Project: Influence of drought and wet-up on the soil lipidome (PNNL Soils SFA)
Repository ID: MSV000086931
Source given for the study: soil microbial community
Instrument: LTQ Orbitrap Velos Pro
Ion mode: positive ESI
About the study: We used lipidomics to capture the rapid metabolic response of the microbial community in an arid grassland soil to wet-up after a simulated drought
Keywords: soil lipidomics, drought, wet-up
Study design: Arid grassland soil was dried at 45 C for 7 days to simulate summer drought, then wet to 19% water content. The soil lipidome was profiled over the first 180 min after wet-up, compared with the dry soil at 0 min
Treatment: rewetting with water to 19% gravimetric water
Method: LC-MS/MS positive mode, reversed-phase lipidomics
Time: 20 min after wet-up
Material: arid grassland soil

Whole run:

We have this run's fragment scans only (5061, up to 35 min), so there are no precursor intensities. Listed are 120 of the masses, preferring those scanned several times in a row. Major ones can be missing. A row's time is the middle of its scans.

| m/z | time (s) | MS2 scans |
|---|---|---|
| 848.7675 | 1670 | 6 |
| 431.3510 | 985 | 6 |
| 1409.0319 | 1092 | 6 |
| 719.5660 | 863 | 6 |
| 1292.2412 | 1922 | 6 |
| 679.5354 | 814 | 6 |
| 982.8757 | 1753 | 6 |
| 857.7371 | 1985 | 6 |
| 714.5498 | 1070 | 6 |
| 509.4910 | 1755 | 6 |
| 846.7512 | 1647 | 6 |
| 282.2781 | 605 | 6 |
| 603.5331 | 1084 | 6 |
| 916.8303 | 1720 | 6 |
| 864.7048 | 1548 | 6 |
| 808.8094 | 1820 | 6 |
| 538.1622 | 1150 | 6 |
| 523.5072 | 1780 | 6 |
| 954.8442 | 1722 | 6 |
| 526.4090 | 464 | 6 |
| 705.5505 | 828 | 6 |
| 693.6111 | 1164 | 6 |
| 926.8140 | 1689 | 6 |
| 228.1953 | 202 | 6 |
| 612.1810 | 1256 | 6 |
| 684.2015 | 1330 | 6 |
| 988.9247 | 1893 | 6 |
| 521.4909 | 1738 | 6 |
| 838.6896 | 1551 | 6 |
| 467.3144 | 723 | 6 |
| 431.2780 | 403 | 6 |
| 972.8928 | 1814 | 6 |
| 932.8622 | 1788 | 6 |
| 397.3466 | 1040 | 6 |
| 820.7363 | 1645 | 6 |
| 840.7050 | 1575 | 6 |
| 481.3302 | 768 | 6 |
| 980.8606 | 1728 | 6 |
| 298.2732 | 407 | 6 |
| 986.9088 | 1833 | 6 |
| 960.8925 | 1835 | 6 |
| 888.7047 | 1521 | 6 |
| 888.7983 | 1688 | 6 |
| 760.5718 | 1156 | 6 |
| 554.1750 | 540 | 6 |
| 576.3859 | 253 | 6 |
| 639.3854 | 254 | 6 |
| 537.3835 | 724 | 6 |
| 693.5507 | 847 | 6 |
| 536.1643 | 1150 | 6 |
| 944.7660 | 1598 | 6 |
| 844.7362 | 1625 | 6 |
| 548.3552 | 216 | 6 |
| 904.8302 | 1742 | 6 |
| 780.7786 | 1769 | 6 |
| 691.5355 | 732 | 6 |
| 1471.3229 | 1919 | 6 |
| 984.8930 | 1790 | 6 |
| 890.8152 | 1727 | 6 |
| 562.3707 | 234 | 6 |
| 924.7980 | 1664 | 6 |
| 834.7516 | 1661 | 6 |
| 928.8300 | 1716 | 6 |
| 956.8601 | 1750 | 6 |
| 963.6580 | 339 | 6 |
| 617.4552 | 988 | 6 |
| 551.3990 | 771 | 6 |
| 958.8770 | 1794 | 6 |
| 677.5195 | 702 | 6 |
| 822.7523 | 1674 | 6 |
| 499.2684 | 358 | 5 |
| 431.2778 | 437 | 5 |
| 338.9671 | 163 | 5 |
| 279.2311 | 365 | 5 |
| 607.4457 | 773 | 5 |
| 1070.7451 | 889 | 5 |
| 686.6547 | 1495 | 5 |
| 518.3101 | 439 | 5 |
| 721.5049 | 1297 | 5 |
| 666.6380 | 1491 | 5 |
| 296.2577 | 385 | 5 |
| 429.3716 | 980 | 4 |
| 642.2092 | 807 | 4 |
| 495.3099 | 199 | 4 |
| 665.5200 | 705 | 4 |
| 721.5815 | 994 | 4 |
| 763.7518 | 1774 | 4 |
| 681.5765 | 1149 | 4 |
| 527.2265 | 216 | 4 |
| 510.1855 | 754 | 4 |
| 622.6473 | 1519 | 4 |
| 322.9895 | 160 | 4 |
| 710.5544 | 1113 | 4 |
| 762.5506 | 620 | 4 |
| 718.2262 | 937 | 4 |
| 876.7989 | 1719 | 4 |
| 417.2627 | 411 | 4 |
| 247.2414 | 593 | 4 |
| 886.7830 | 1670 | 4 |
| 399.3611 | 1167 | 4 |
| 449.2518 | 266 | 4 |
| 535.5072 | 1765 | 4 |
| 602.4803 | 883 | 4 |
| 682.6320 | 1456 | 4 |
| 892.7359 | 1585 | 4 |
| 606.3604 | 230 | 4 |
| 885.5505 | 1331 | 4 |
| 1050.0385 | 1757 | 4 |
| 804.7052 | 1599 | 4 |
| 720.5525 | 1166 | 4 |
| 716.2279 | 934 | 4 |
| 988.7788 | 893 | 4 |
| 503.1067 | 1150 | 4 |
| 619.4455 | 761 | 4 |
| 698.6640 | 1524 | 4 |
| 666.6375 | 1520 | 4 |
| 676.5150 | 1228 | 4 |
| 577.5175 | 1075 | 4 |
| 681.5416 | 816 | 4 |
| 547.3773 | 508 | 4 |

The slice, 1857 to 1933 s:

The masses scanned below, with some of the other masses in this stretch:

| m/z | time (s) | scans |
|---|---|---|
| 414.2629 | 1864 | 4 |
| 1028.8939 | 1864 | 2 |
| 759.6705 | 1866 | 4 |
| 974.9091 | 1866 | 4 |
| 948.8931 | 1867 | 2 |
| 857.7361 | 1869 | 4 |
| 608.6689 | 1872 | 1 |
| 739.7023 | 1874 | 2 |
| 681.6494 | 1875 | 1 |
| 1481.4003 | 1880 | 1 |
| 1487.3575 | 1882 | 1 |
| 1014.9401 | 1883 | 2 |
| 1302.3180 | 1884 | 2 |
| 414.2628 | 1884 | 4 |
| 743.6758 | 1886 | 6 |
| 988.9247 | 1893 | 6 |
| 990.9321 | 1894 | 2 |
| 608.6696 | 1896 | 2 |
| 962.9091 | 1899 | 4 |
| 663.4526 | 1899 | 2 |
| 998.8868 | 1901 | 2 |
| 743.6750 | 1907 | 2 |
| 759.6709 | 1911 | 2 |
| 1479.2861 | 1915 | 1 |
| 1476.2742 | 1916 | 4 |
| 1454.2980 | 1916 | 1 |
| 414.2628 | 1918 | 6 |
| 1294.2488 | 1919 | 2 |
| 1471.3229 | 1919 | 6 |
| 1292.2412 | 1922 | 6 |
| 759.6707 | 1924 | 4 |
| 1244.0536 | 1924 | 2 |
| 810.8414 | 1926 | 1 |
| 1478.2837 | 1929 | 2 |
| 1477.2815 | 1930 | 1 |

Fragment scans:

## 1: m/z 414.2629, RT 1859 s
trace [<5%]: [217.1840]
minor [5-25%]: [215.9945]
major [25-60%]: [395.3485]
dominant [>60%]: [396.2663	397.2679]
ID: Ion formula C25H36NO4+; adduct and structure open. This scan alone may not settle the call. Much of the strong signal is not assigned to this ion.

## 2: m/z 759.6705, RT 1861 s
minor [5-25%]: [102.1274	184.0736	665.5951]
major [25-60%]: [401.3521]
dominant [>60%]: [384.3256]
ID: By mass alone: 102.1274 C6H16N+. Tentative formulas, best first: C46H87N4O4+ 0.09.

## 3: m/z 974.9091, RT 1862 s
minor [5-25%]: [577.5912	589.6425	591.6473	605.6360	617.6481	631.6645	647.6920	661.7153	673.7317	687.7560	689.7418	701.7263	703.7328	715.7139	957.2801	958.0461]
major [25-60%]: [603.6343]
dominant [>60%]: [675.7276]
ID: Tentative composition C62H120NO6+.

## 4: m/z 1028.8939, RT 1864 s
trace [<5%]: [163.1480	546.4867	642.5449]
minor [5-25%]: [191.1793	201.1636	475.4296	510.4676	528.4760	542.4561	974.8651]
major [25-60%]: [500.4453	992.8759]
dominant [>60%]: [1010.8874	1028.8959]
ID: Neutral losses: 2 H2O to 992.8759, 3 H2O to 974.8651.

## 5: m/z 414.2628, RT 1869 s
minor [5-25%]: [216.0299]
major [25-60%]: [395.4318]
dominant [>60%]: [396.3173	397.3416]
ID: Ion formula C25H36NO4+; adduct and structure open. This scan alone may not settle the call. Much of the strong signal is not assigned to this ion.

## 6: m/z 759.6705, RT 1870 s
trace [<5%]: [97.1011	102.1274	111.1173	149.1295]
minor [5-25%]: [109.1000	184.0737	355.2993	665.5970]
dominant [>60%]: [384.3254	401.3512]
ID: Tentative formulas, best first: C46H87N4O4+ 0.14.

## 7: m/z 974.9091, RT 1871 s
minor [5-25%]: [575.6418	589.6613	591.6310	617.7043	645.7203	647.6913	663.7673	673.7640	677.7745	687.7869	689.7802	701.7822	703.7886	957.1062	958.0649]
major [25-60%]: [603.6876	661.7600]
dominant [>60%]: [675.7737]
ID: Tentative composition C62H120NO6+.

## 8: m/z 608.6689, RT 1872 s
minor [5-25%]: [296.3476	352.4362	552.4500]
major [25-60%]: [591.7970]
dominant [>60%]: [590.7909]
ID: Reads as inorganic or metal-containing ion. This scan alone may not settle the call.

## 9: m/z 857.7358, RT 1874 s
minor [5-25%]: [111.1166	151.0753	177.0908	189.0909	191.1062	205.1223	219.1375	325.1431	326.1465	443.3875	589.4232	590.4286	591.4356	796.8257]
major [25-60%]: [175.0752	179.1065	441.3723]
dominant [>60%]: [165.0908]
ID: By mass alone: 151.0753 C9H11O2+, 111.1166 C8H15+.

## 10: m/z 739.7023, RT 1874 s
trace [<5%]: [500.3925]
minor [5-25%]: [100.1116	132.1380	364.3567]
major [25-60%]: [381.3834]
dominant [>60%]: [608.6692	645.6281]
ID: By mass alone: 132.1380 C7H18NO+, 100.1116 C6H14N+. Tentative formulas, best first: C49H91N2O2+ 0.18.

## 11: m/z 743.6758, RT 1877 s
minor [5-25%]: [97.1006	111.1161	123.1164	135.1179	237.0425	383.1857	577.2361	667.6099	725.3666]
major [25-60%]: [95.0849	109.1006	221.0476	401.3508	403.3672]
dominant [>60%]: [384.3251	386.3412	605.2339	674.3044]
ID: By mass alone: 123.1164 C9H15+, 111.1161 C8H15+, 109.1006 C8H13+, 97.1006 C7H13+, 95.0849 C7H11+.

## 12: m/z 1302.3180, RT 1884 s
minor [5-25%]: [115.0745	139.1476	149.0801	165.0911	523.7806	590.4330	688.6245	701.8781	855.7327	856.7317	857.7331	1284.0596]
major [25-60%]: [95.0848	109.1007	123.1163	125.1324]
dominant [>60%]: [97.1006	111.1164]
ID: By mass alone: 165.0911 C10H13O2+, 139.1476 C10H19+, 125.1324 C9H17+, 123.1163 C9H15+, 111.1164 C8H15+, 109.1007 C8H13+, 97.1006 C7H13+, 95.0848 C7H11+.

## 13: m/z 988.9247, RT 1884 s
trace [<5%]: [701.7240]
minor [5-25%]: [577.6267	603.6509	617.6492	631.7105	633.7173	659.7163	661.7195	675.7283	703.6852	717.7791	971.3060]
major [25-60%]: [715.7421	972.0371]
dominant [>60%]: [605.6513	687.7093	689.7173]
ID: Tentative composition C63H122NO6+.

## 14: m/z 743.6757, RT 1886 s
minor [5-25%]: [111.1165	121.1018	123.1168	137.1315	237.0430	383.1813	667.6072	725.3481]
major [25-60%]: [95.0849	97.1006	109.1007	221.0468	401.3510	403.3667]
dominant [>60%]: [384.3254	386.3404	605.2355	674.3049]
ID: By mass alone: 137.1315 C10H17+, 123.1168 C9H15+, 111.1165 C8H15+, 109.1007 C8H13+, 97.1006 C7H13+, 95.0849 C7H11+.

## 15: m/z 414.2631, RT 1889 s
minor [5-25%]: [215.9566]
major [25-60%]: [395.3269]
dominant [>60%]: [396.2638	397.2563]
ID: Ion formula C25H36NO4+; adduct and structure open. This scan alone may not settle the call. Much of the strong signal is not assigned to this ion.

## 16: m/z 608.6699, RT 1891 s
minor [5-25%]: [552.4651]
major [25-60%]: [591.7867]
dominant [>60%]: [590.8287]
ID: Reads as inorganic or metal-containing ion. This scan alone may not settle the call.

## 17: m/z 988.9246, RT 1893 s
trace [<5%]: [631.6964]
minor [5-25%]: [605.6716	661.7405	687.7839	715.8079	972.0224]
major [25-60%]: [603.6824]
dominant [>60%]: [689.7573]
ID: Tentative composition C63H122NO6+.

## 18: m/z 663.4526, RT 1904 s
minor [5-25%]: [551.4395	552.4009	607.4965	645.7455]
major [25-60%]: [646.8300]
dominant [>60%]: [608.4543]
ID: Ion formula C42H64O4P+; adduct and structure open. This scan alone may not settle the call. Much of the strong signal is not assigned to this ion.

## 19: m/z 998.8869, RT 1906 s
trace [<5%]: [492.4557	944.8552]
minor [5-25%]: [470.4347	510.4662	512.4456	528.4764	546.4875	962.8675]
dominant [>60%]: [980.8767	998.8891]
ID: Neutral losses: H2O to 980.8767, 2 H2O to 962.8675.

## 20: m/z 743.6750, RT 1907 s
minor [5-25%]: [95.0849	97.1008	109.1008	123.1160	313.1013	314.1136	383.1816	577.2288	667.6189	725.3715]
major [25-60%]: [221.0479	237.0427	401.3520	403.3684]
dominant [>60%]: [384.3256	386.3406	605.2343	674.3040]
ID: Tentative composition C49H88N2NaO+. This scan alone may not settle the call.

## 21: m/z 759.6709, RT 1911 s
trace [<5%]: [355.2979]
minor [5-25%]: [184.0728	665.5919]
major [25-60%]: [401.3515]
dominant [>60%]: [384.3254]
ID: Tentative formulas, best first: C44H92N2O5P+ 0.15.

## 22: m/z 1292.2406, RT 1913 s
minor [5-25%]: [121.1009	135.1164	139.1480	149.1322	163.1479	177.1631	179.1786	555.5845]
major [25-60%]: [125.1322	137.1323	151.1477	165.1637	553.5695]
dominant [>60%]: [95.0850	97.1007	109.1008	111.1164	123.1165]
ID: By mass alone: 165.1637 C12H21+, 163.1479 C12H19+, 151.1477 C11H19+, 149.1322 C11H17+, 139.1480 C10H19+, 137.1323 C10H17+, 135.1164 C10H15+, 125.1322 C9H17+, 123.1165 C9H15+, 121.1009 C9H13+, 111.1164 C8H15+, 109.1008 C8H13+, 97.1007 C7H13+, 95.0850 C7H11+.

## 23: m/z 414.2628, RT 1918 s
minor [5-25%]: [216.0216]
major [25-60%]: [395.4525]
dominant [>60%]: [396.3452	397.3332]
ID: Ion formula C25H36NO4+; adduct and structure open. This scan alone may not settle the call. Much of the strong signal is not assigned to this ion.

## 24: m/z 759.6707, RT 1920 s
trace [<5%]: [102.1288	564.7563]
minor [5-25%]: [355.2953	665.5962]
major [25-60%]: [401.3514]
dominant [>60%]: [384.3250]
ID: Tentative formulas, best first: C44H92N2O5P+ 0.14.

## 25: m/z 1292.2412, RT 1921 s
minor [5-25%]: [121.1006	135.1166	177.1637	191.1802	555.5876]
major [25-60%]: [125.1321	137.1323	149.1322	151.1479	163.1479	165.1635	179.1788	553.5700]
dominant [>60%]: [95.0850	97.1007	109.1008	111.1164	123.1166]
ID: By mass alone: 165.1635 C12H21+, 163.1479 C12H19+, 151.1479 C11H19+, 149.1322 C11H17+, 137.1323 C10H17+, 135.1166 C10H15+, 125.1321 C9H17+, 123.1166 C9H15+, 121.1006 C9H13+, 111.1164 C8H15+, 109.1008 C8H13+, 97.1007 C7H13+, 95.0850 C7H11+.

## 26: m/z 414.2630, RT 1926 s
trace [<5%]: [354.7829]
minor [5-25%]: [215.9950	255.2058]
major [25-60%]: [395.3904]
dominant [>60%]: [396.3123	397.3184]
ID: Ion formula C25H36NO4+; adduct and structure open. This scan alone may not settle the call. Much of the strong signal is not assigned to this ion.

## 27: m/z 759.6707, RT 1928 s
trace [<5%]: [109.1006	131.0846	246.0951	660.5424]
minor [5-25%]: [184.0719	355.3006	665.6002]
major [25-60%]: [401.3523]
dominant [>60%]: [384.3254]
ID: Tentative formulas, best first: C44H92N2O5P+ 0.13.

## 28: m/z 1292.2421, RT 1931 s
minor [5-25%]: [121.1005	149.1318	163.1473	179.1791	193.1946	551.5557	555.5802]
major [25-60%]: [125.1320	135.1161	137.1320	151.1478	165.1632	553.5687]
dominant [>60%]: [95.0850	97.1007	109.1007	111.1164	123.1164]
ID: By mass alone: 165.1632 C12H21+, 163.1473 C12H19+, 151.1478 C11H19+, 149.1318 C11H17+, 137.1320 C10H17+, 135.1161 C10H15+, 125.1320 C9H17+, 123.1164 C9H15+, 121.1005 C9H13+, 111.1164 C8H15+, 109.1007 C8H13+, 97.1007 C7H13+, 95.0850 C7H11+.

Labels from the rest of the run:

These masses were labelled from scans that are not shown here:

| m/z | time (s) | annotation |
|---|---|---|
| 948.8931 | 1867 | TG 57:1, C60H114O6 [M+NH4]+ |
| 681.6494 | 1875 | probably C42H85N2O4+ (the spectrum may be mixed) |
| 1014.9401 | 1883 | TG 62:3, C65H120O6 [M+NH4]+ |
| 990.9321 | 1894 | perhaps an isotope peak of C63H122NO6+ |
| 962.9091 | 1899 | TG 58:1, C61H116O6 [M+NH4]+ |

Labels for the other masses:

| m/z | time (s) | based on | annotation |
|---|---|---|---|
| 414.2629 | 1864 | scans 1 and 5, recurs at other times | probably C25H36NO4+ (the spectrum may be mixed) (perhaps background, or a peak's tail) |
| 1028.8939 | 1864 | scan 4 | no label |
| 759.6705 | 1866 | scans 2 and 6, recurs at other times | no label (perhaps background, or a peak's tail) |
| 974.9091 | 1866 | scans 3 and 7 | tentatively C62H120NO6+ |
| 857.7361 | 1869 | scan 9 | no label |
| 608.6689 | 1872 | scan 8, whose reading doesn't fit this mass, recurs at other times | no label (perhaps background, or a peak's tail) |
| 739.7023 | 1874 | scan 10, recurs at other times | no label (perhaps background, or a peak's tail) |
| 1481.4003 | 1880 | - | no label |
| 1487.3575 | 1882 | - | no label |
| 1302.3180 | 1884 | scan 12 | no label |
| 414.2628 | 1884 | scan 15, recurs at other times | probably C25H36NO4+ (the spectrum may be mixed) (perhaps background, or a peak's tail) |
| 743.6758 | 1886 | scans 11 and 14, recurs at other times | no label (perhaps background, or a peak's tail) |
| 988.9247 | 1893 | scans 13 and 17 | tentatively C63H122NO6+ |
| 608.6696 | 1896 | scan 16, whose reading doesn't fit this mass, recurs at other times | no label (perhaps background, or a peak's tail) |
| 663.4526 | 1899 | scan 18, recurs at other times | probably C42H64O4P+ (the spectrum may be mixed) (perhaps background, or a peak's tail) |
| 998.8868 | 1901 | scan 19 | no label |
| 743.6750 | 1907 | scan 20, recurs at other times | tentatively C49H88N2NaO+ (perhaps background, or a peak's tail) |
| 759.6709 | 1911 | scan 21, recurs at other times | no label (perhaps background, or a peak's tail) |
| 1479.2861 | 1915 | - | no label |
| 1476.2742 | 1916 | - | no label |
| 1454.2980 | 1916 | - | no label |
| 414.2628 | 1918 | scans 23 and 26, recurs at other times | probably C25H36NO4+ (the spectrum may be mixed) (perhaps background, or a peak's tail) |
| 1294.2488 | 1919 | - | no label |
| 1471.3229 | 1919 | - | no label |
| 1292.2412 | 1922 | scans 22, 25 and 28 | no label |
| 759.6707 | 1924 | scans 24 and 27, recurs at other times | no label (perhaps background, or a peak's tail) |
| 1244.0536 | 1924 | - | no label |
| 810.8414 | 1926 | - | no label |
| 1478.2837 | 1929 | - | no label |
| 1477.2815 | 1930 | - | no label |